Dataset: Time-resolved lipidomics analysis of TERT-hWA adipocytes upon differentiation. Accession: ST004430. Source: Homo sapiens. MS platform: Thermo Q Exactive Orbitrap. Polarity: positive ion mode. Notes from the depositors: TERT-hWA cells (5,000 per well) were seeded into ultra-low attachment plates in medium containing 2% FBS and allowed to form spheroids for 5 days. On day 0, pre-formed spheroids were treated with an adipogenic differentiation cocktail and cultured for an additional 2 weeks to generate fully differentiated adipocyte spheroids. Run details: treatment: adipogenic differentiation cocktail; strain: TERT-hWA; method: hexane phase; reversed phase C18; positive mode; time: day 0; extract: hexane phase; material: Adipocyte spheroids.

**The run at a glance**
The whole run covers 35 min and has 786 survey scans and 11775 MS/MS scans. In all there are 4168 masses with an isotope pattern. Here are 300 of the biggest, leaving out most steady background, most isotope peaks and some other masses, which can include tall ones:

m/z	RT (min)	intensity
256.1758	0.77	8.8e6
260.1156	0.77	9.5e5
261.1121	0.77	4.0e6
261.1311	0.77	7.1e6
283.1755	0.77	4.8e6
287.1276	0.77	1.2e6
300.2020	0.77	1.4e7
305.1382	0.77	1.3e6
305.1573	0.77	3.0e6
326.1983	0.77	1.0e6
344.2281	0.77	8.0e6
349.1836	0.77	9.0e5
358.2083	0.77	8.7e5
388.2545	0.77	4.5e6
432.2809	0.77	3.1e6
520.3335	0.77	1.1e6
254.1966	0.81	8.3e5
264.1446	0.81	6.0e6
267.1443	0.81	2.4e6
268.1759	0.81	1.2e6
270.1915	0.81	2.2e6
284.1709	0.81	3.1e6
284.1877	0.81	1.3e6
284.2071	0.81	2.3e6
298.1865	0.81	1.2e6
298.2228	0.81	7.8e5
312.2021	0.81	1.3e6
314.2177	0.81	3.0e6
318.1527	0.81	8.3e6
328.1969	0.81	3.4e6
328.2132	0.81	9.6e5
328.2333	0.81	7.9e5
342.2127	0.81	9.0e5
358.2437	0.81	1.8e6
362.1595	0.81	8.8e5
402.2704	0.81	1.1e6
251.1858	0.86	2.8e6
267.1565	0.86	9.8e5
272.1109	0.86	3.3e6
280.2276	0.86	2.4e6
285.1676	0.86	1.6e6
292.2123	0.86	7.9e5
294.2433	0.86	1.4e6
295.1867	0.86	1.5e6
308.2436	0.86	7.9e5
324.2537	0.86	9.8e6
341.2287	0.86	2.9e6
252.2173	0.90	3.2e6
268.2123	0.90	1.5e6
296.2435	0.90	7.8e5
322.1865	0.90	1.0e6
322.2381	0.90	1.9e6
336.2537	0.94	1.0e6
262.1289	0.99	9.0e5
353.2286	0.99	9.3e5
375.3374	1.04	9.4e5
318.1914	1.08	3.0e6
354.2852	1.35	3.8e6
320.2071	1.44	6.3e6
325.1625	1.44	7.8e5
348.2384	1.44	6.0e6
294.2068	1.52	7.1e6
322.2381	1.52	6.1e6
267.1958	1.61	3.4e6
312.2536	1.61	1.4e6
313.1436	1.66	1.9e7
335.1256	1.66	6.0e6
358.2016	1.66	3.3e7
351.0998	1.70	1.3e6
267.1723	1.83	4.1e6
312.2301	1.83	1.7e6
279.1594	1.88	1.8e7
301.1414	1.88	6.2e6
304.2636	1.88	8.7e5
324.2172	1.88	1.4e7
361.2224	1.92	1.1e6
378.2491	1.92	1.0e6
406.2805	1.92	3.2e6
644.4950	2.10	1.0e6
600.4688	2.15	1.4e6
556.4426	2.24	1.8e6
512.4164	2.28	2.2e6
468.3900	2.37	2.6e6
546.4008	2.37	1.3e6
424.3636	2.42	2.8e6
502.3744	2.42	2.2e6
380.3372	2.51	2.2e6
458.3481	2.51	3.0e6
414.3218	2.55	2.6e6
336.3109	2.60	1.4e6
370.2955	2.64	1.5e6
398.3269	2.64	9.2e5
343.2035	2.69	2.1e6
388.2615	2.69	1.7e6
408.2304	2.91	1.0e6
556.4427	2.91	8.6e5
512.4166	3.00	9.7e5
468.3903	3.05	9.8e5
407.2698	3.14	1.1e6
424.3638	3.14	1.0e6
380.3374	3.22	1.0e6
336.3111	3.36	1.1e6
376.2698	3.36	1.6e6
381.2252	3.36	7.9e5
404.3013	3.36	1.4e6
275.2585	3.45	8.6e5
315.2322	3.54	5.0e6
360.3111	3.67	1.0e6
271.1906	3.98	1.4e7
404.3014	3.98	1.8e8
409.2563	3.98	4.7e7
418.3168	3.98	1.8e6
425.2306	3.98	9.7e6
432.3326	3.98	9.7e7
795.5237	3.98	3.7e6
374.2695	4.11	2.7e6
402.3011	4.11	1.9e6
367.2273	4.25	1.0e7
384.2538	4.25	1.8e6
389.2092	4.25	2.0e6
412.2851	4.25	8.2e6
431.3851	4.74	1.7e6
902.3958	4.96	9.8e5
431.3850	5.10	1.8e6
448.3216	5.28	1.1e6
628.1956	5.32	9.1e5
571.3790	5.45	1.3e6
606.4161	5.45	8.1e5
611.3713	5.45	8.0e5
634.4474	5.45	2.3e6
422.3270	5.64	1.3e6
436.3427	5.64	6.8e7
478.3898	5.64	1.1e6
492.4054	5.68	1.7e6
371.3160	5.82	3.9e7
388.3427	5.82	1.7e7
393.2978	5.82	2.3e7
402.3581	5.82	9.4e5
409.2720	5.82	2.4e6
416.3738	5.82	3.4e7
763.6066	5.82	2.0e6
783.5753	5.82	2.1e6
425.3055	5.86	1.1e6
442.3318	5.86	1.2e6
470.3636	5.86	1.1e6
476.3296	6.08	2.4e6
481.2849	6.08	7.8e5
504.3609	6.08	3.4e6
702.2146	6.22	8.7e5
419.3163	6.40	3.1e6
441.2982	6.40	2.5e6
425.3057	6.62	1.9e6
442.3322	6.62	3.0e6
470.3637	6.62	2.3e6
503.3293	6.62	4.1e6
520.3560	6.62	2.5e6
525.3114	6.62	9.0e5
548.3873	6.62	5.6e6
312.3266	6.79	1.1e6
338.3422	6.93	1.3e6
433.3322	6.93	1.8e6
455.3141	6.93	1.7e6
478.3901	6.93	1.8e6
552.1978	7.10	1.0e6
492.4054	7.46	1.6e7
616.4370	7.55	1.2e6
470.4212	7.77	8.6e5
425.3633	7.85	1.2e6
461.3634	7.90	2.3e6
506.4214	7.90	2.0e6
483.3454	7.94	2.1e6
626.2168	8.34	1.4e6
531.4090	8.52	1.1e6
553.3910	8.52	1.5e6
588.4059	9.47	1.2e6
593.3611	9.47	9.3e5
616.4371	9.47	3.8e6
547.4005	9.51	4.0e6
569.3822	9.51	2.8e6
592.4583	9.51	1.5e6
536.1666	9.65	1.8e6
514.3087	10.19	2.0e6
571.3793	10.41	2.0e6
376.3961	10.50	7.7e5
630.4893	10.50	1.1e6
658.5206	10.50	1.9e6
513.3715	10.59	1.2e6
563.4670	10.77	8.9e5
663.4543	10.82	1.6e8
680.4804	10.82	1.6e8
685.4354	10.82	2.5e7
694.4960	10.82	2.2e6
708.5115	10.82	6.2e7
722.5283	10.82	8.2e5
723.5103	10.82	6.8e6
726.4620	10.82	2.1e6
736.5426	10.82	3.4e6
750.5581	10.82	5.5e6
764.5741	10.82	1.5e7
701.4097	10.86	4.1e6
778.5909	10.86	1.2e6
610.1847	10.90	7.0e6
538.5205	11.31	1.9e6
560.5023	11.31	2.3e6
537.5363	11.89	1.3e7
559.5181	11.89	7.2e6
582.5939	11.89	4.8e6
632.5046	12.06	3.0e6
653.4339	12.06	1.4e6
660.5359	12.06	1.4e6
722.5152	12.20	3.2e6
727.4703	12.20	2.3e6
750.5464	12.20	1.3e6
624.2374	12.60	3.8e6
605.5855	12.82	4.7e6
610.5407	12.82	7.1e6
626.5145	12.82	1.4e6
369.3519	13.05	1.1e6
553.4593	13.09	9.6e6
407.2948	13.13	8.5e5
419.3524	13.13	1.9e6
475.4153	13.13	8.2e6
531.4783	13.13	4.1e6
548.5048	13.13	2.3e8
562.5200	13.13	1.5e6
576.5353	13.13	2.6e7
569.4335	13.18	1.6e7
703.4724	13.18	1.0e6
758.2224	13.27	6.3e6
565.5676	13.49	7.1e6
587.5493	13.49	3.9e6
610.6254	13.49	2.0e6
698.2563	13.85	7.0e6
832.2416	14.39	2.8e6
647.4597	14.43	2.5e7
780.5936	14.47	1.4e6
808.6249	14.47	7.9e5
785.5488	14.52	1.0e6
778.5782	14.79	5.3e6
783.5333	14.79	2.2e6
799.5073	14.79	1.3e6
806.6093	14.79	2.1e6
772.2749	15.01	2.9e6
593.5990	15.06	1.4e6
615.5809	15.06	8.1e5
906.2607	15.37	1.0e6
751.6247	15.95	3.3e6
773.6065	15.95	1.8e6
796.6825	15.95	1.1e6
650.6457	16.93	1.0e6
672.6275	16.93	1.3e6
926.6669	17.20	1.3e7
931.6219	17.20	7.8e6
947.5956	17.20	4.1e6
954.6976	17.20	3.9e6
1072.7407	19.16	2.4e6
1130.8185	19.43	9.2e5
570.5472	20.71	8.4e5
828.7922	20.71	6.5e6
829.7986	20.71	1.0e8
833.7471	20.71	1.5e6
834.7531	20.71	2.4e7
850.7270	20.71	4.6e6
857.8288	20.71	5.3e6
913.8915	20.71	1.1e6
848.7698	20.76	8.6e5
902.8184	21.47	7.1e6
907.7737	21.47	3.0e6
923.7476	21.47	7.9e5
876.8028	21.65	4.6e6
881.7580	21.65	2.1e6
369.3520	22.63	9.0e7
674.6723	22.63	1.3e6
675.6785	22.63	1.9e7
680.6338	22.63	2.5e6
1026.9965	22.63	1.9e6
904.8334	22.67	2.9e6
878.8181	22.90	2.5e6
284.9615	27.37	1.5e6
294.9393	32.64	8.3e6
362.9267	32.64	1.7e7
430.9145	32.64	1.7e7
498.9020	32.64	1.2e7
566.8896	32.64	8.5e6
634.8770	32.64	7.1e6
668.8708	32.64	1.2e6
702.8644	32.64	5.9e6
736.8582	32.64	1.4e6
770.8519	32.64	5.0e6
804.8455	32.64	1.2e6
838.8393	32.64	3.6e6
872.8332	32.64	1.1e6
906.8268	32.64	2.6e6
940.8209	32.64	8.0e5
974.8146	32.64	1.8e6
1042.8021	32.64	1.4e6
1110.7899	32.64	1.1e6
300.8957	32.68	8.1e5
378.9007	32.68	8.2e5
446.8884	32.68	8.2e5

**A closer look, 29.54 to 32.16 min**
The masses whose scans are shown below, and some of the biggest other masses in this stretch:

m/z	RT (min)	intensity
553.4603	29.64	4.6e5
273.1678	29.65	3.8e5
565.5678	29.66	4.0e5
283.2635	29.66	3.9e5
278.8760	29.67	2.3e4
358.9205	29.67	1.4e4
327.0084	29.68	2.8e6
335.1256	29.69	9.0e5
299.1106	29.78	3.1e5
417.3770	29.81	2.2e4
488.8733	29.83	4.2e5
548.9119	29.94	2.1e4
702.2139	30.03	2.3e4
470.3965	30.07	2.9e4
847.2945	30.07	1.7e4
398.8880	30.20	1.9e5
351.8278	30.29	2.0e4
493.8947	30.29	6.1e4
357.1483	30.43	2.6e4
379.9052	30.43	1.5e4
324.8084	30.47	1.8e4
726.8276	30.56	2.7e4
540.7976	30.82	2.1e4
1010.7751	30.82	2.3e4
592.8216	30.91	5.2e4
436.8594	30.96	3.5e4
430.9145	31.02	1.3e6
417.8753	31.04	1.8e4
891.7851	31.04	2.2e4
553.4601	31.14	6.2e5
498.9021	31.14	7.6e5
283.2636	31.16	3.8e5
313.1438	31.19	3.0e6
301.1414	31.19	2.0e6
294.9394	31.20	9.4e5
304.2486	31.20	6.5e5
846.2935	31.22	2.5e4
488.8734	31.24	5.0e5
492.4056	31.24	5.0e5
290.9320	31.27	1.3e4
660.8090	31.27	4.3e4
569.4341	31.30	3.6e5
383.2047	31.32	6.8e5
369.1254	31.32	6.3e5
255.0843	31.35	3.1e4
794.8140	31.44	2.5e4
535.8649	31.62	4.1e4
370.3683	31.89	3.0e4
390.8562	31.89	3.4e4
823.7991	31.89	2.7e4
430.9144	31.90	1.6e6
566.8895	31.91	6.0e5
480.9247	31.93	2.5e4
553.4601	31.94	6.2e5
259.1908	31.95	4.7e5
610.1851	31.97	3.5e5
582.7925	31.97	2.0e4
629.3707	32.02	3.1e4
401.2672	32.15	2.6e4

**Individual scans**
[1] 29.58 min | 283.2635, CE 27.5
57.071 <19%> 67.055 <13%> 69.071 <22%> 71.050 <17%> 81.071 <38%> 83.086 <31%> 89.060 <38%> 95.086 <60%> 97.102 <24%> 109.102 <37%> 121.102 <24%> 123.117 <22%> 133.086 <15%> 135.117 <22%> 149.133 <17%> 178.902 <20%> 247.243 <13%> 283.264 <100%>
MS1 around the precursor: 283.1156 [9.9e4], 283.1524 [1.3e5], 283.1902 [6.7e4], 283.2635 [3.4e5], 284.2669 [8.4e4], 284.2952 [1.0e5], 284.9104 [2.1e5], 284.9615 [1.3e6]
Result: Assigned ions: 109.102 C8H13+, 95.086 C7H11+, 81.071 C6H9+. Ion C18H35O2+, likely [M+H]+ of C18H34O2; structure open. (p = 0.79) The spectrum may be mixed.

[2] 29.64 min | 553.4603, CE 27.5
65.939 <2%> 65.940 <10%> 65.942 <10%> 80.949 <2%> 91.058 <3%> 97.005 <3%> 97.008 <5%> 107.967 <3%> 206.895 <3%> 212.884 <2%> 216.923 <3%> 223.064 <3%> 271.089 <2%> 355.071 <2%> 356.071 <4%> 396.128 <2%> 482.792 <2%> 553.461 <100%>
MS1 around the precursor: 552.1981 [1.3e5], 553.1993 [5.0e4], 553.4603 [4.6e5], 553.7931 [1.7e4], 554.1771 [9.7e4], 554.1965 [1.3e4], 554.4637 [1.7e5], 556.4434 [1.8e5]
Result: Ion formula C35H62NaO3+; adduct and structure open. This ion alone may not settle the call.

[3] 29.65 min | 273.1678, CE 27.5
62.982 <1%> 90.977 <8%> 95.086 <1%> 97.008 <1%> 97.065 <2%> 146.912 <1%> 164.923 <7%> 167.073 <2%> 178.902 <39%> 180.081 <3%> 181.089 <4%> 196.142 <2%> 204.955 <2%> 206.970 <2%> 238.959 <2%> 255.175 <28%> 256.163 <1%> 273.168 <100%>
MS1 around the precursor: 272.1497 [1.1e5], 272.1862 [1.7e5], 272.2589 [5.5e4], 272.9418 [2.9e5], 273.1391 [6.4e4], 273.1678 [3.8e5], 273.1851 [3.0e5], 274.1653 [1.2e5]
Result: Ion formula C12H26NaO5+; adduct and structure open. This ion alone may not settle the call. The spectrum may be mixed.

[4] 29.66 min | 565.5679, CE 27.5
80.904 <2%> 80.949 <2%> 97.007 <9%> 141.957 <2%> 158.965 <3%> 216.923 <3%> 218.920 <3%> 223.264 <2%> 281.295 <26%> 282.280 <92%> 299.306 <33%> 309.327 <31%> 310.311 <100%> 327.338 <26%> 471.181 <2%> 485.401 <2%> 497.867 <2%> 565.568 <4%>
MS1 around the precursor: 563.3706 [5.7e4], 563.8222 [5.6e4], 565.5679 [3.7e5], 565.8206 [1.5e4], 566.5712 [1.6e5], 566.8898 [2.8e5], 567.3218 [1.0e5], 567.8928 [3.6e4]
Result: Assigned product ions: 310.311 C20H40NO+, 309.327 C20H41N2+, 299.306 C18H39N2O+, 282.280 C18H36NO+. [M+H]+ of C36H72N2O2; probably N-[2-(hexadecanoylamino)ethyl]octadecanamide, CCCCCCCCCCCCCCCCCC(=O)NCCNC(=O)CCCCCCCCCCCCCCC or a near isomer. (p = 0.73) Class: Fatty Acyls.

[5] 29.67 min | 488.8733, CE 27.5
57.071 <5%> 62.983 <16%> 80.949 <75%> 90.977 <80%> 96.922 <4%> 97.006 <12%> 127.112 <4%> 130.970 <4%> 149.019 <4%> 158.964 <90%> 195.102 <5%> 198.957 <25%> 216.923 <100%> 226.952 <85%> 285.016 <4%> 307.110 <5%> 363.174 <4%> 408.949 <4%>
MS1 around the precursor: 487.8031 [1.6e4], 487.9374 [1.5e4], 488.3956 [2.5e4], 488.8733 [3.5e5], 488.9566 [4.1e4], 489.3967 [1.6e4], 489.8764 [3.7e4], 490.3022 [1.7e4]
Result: Reads as inorganic or metal-containing ion. (p = 0.80)

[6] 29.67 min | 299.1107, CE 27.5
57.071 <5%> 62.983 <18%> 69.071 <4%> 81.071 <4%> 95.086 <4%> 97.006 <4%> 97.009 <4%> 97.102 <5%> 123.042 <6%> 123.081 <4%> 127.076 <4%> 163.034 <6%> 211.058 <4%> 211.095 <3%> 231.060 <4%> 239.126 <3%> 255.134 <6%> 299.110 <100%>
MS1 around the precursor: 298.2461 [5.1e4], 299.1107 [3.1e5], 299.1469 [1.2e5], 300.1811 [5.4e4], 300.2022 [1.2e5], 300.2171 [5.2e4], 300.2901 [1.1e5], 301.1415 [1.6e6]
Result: Assigned product ions: 123.042 C5H8NaO2+, 97.102 C7H13+, 57.071 C4H9+. Ion formula C12H20NaO7+; adduct and structure open. (p = 0.97) Class: Carboxylic acids and derivatives.

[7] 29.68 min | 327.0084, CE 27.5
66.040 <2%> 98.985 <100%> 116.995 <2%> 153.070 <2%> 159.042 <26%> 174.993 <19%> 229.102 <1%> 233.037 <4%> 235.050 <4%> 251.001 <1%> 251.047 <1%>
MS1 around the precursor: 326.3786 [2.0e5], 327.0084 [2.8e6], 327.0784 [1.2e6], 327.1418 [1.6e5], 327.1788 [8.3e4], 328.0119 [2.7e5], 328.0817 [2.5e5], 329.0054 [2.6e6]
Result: Ion formula probably C9H19Cl3O4P+.

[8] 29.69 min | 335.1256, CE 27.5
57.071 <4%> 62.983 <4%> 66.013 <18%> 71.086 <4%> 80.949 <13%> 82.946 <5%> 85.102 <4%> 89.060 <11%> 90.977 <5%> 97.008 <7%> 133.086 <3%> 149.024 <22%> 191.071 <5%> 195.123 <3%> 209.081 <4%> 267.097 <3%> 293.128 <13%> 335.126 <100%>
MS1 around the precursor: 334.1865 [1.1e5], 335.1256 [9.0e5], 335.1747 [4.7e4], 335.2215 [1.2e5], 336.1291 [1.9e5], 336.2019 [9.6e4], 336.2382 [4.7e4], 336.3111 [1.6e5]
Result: Ion formula C19H20NaO4+; adduct and structure open. This ion alone may not settle the call.

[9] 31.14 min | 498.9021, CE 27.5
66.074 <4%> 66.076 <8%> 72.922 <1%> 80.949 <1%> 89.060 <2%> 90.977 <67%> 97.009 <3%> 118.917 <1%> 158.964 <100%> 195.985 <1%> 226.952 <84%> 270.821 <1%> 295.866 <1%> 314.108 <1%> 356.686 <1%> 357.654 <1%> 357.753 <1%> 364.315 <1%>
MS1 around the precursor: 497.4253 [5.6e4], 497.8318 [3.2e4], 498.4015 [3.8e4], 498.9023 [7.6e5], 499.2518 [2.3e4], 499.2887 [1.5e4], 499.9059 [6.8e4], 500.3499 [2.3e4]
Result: Reads as salt cluster ion. (p = 0.96)

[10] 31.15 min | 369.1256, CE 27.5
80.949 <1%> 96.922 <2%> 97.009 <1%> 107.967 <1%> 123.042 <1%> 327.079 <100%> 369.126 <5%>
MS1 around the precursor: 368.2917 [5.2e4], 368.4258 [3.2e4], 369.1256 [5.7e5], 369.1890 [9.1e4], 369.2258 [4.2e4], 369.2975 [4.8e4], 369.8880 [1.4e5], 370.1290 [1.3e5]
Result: Tentatively 2-Isopropylphenyl diphenyl phosphate, CC(C)c1ccccc1OP(=O)(Oc1ccccc1)Oc1ccccc1 (C21H21O4P, [M+H]+). (p = 0.57). Class: Organic phosphoric acids and derivatives.
Ranked candidates for C21H21O4P [M+H]+:
- 2-Isopropylphenyl diphenyl phosphate, CC(C)c1ccccc1OP(=O)(Oc1ccccc1)Oc1ccccc1 (57%)
- diphenyl (4-propan-2-ylphenyl) phosphate, CC(C)c1ccc(OP(=O)(Oc2ccccc2)Oc2ccccc2)cc1 (16%)
- none of these (27%)

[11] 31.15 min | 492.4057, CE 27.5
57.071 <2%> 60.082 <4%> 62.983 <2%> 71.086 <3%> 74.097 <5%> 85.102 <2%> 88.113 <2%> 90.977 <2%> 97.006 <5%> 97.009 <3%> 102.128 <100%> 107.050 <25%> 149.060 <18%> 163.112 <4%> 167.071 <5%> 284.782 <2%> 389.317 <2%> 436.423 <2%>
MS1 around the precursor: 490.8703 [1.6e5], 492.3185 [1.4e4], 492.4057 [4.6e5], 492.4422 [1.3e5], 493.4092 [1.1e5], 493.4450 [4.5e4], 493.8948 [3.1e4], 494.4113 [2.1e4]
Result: Fragment formulas: 167.071 C9H11O3+, 149.060 C9H9O2+, 107.050 C7H7O+. Ion formula probably C30H54NO4+. (p = 0.88)

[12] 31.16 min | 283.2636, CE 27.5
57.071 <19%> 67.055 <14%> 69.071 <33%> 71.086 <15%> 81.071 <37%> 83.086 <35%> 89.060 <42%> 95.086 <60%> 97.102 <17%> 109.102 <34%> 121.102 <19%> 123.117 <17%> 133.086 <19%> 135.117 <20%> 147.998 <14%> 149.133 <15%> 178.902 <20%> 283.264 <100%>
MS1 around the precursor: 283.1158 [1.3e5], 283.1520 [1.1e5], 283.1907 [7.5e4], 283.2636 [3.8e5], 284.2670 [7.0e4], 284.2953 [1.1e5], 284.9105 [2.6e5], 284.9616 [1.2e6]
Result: Fragments: 109.102 C8H13+, 95.086 C7H11+, 83.086 C6H11+, 81.071 C6H9+. Ion C18H35O2+, likely [M+H]+ of C18H34O2; structure open. (p = 0.80) The spectrum may be mixed.

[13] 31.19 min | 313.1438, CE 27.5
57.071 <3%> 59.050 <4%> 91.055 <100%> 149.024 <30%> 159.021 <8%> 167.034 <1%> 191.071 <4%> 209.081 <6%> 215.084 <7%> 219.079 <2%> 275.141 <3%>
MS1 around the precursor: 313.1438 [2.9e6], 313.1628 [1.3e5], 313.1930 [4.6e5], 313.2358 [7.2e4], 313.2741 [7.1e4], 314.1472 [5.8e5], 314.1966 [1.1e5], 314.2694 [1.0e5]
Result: Fragments: 149.024 C8H5O3+, 91.055 C7H7+. [M+H]+ of C19H20O4; probably Benzyl butyl phthalate, CCCCOC(=O)c1ccccc1C(=O)OCc1ccccc1 or a near isomer. (p = 0.83)

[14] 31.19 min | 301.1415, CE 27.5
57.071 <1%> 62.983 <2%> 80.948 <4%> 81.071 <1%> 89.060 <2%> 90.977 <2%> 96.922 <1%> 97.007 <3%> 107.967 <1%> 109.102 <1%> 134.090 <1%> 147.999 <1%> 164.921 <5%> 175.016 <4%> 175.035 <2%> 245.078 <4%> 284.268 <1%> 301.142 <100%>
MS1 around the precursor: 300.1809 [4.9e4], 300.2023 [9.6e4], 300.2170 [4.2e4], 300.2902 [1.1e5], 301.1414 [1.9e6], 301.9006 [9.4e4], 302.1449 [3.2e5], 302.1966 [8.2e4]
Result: Assigned product ions: 109.102 C8H13+, 81.071 C6H9+, 57.071 C4H9+. Ion formula probably C16H22NaO4+.

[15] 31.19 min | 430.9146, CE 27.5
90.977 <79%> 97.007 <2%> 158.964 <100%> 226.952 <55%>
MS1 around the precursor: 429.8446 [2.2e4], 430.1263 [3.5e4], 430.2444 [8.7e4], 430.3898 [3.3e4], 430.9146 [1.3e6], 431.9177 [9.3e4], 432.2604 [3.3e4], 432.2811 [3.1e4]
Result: Reads as salt cluster ion. (p = 0.84)

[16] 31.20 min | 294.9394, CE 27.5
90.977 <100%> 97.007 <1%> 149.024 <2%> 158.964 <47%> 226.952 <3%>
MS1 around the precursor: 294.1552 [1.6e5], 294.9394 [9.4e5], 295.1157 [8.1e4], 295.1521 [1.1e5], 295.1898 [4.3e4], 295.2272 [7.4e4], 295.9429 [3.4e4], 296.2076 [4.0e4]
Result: Reads as salt cluster ion. (p = 0.80)

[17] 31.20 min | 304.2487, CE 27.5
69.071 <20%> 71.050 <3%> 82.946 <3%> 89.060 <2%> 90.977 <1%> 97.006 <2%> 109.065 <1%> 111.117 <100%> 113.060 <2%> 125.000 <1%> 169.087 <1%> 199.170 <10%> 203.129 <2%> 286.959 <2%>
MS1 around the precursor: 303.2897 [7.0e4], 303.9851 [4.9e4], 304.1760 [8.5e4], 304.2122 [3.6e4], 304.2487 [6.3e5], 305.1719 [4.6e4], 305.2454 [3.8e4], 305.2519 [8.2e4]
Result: Peaks explained: 199.170 C12H23O2+, 111.117 C8H15+, 69.071 C5H9+. Likely 2,2,4-Trimethyl-1,3-pentadienol diisobutyrate, CC(C)C(=O)OCC(C)(C)C(OC(=O)C(C)C)C(C)C (C16H30O4, [M+NH4]+). (p = 0.88). Class: Carboxylic acids and derivatives.
Ranked candidates for C16H30O4 [M+NH4]+:
- 2,2,4-Trimethyl-1,3-pentadienol diisobutyrate, CC(C)C(=O)OCC(C)(C)C(OC(=O)C(C)C)C(C)C (88%)
- (3-butanoyloxy-2,2,4-trimethylpentyl) butanoate, CCCC(=O)OCC(C)(C)C(OC(=O)CCC)C(C)C (4%)
- none of these (8%)

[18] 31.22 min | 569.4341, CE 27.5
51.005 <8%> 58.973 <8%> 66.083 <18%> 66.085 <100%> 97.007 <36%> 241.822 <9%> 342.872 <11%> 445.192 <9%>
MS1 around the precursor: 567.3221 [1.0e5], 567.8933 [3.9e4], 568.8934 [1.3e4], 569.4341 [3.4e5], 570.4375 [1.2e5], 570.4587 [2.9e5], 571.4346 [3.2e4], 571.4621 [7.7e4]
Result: Ion formula C35H62KO3+; adduct and structure open. This ion alone may not settle the call. Some main peaks are unassigned, so the spectrum may be mixed.

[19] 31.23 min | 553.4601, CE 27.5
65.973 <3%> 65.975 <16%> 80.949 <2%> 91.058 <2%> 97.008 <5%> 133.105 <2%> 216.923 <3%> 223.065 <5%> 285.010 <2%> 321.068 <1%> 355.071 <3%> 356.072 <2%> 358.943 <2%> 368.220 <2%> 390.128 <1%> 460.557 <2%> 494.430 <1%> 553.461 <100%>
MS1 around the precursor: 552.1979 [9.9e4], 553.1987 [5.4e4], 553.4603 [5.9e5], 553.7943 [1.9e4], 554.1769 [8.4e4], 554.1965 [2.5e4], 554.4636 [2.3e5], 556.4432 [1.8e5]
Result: Ion formula C35H62NaO3+; adduct and structure open. This ion alone may not settle the call.

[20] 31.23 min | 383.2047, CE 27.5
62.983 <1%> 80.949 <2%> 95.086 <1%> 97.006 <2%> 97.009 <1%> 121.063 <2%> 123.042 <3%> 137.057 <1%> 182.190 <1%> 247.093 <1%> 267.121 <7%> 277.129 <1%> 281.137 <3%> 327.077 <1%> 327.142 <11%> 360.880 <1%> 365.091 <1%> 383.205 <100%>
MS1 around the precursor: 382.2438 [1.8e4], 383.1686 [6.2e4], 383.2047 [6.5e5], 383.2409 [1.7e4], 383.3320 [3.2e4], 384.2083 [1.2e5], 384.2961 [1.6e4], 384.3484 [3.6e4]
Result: Fragments: 327.142 C14H24NaO7+, 267.121 C12H20NaO5+, 123.042 C5H8NaO2+. Likely Tributyl citrate, CCCCOC(=O)CC(O)(CC(=O)OCCCC)C(=O)OCCCC (C18H32O7, [M+Na]+). (p = 0.84). Class: Carboxylic acids and derivatives.
Ranked candidates for C18H32O7 [M+Na]+:
- Tributyl citrate, CCCCOC(=O)CC(O)(CC(=O)OCCCC)C(=O)OCCCC (84%)
- tris(2-methylpropyl) 2-hydroxypropane-1,2,3-tricarboxylate, CC(C)COC(=O)CC(O)(CC(=O)OCC(C)C)C(=O)OCC(C)C (5%)
- none of these (11%)

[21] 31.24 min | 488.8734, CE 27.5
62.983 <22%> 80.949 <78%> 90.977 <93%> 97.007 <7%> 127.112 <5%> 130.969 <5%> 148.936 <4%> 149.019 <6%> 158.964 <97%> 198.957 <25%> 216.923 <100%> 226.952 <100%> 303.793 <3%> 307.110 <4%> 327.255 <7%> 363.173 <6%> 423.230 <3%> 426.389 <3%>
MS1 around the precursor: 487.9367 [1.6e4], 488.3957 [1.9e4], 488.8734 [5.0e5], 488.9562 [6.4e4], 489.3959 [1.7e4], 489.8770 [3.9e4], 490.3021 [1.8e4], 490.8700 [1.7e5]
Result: Reads as inorganic or metal-containing ion. (p = 0.80)

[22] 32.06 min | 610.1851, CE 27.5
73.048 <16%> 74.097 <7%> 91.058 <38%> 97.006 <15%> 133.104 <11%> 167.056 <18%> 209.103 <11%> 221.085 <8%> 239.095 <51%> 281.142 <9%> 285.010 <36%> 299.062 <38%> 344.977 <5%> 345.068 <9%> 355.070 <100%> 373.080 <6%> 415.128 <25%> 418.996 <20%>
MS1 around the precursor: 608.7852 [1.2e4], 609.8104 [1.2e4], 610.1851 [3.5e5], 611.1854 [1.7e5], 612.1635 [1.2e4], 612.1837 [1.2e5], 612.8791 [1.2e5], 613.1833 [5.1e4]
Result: Reads as siloxane background ion. (p = 0.95)

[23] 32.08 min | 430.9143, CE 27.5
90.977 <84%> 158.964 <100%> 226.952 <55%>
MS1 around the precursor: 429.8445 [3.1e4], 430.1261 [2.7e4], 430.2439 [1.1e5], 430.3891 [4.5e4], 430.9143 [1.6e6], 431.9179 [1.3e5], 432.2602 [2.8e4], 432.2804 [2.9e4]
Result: Reads as salt cluster ion. (p = 0.84)

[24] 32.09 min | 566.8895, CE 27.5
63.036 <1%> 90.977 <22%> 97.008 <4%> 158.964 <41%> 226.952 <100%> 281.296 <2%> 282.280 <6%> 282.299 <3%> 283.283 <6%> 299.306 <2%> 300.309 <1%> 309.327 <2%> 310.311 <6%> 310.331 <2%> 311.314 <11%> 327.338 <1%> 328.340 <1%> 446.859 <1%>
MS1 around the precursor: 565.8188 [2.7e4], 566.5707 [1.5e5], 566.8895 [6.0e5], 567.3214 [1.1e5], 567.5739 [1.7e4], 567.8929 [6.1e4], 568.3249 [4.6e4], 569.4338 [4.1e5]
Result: Reads as salt cluster ion. (p = 0.82)

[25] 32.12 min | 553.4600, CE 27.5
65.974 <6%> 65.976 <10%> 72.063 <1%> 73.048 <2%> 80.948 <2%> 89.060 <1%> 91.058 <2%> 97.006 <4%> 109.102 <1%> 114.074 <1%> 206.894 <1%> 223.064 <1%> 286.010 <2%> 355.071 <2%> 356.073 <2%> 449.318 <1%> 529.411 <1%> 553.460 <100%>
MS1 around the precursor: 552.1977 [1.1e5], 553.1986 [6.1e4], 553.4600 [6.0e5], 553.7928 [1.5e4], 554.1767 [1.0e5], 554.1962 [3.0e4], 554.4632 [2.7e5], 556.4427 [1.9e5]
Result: Ion formula C35H62NaO3+; adduct and structure open. This ion alone may not settle the call.

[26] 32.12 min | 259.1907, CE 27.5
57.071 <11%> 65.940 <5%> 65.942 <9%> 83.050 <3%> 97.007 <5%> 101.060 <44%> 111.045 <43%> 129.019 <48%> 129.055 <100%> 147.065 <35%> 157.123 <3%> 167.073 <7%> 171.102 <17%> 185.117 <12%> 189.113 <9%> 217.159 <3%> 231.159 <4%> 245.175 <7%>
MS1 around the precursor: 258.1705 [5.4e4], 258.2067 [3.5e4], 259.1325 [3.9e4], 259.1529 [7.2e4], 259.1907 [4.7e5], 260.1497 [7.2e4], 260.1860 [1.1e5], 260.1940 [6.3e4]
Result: Peaks explained: 147.065 C6H11O4+, 129.055 C6H9O3+, 111.045 C6H7O2+, 101.060 C5H9O2+. Ion C14H27O4+, likely [M+H]+ of C14H26O4; structure open. (p = 1.00) Class: Fatty Acyls.

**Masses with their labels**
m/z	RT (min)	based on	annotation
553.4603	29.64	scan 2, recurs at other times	probably C35H62NaO3+ (perhaps background, or a peak's tail)
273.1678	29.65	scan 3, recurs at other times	probably C12H26NaO5+ (the spectrum may be mixed) (perhaps background, or a peak's tail)
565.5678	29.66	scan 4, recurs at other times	likely N-[2-(hexadecanoylamino)ethyl]octadecanamide or an isomer, C36H72N2O2 [M+H]+, usually a lab contaminant (perhaps background, or a peak's tail)
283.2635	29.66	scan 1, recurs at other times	probably C18H34O2 [M+H]+ (the spectrum may be mixed) (perhaps background, or a peak's tail)
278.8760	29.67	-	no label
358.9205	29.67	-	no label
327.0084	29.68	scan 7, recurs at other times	tentatively C9H19Cl3O4P+ (perhaps background, or a peak's tail)
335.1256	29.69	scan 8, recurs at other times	probably C19H20NaO4+ (perhaps background, or a peak's tail)
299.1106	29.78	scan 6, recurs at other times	C12H20NaO7+ (perhaps background, or a peak's tail)
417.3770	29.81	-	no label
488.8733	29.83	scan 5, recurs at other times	probably an inorganic or metal-containing ion (perhaps background, or a peak's tail)
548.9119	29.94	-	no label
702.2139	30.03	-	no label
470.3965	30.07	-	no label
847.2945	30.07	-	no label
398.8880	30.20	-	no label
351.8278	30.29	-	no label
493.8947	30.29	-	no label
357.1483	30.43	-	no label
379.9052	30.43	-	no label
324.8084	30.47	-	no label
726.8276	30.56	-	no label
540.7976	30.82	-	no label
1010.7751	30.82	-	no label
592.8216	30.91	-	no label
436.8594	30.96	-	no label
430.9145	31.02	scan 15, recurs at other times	probably a salt cluster ion (perhaps background, or a peak's tail)
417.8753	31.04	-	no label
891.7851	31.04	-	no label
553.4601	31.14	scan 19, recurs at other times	probably C35H62NaO3+ (perhaps background, or a peak's tail)
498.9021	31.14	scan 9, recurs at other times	probably a salt cluster ion (perhaps background, or a peak's tail)
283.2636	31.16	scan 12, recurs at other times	probably C18H34O2 [M+H]+ (the spectrum may be mixed) (perhaps background, or a peak's tail)
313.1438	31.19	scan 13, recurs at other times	likely Benzyl butyl phthalate or an isomer, C19H20O4 [M+H]+, usually a lab contaminant (perhaps background, or a peak's tail)
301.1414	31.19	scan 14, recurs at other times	tentatively C16H22NaO4+ (perhaps background, or a peak's tail)
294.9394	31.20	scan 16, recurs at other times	probably a salt cluster ion (perhaps background, or a peak's tail)
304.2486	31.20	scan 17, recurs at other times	likely 2,2,4-Trimethyl-1,3-pentadienol diisobutyrate, C16H30O4 [M+NH4]+, usually a lab contaminant (perhaps background, or a peak's tail)
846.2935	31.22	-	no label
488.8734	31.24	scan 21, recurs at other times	probably an inorganic or metal-containing ion (perhaps background, or a peak's tail)
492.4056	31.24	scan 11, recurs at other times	tentatively C30H54NO4+ (perhaps background, or a peak's tail)
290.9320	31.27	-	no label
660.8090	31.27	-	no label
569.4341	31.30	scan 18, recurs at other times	probably C35H62KO3+ (the spectrum may be mixed) (perhaps background, or a peak's tail)
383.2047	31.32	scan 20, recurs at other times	likely Tributyl citrate, C18H32O7 [M+Na]+, usually a lab contaminant (perhaps background, or a peak's tail)
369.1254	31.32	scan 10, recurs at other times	tentatively 2-Isopropylphenyl diphenyl phosphate, C21H21O4P [M+H]+, usually a lab contaminant (perhaps background, or a peak's tail)
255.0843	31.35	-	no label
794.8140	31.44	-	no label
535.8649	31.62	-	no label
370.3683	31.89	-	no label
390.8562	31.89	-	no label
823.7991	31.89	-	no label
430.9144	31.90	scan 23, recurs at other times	probably a salt cluster ion (perhaps background, or a peak's tail)
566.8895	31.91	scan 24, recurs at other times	probably a salt cluster ion (perhaps background, or a peak's tail)
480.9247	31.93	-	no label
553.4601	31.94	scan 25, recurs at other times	probably C35H62NaO3+ (perhaps background, or a peak's tail)
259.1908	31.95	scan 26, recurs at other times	probably C14H26O4 [M+H]+ (perhaps background, or a peak's tail)
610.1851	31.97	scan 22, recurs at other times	probably a siloxane background ion (perhaps background, or a peak's tail)
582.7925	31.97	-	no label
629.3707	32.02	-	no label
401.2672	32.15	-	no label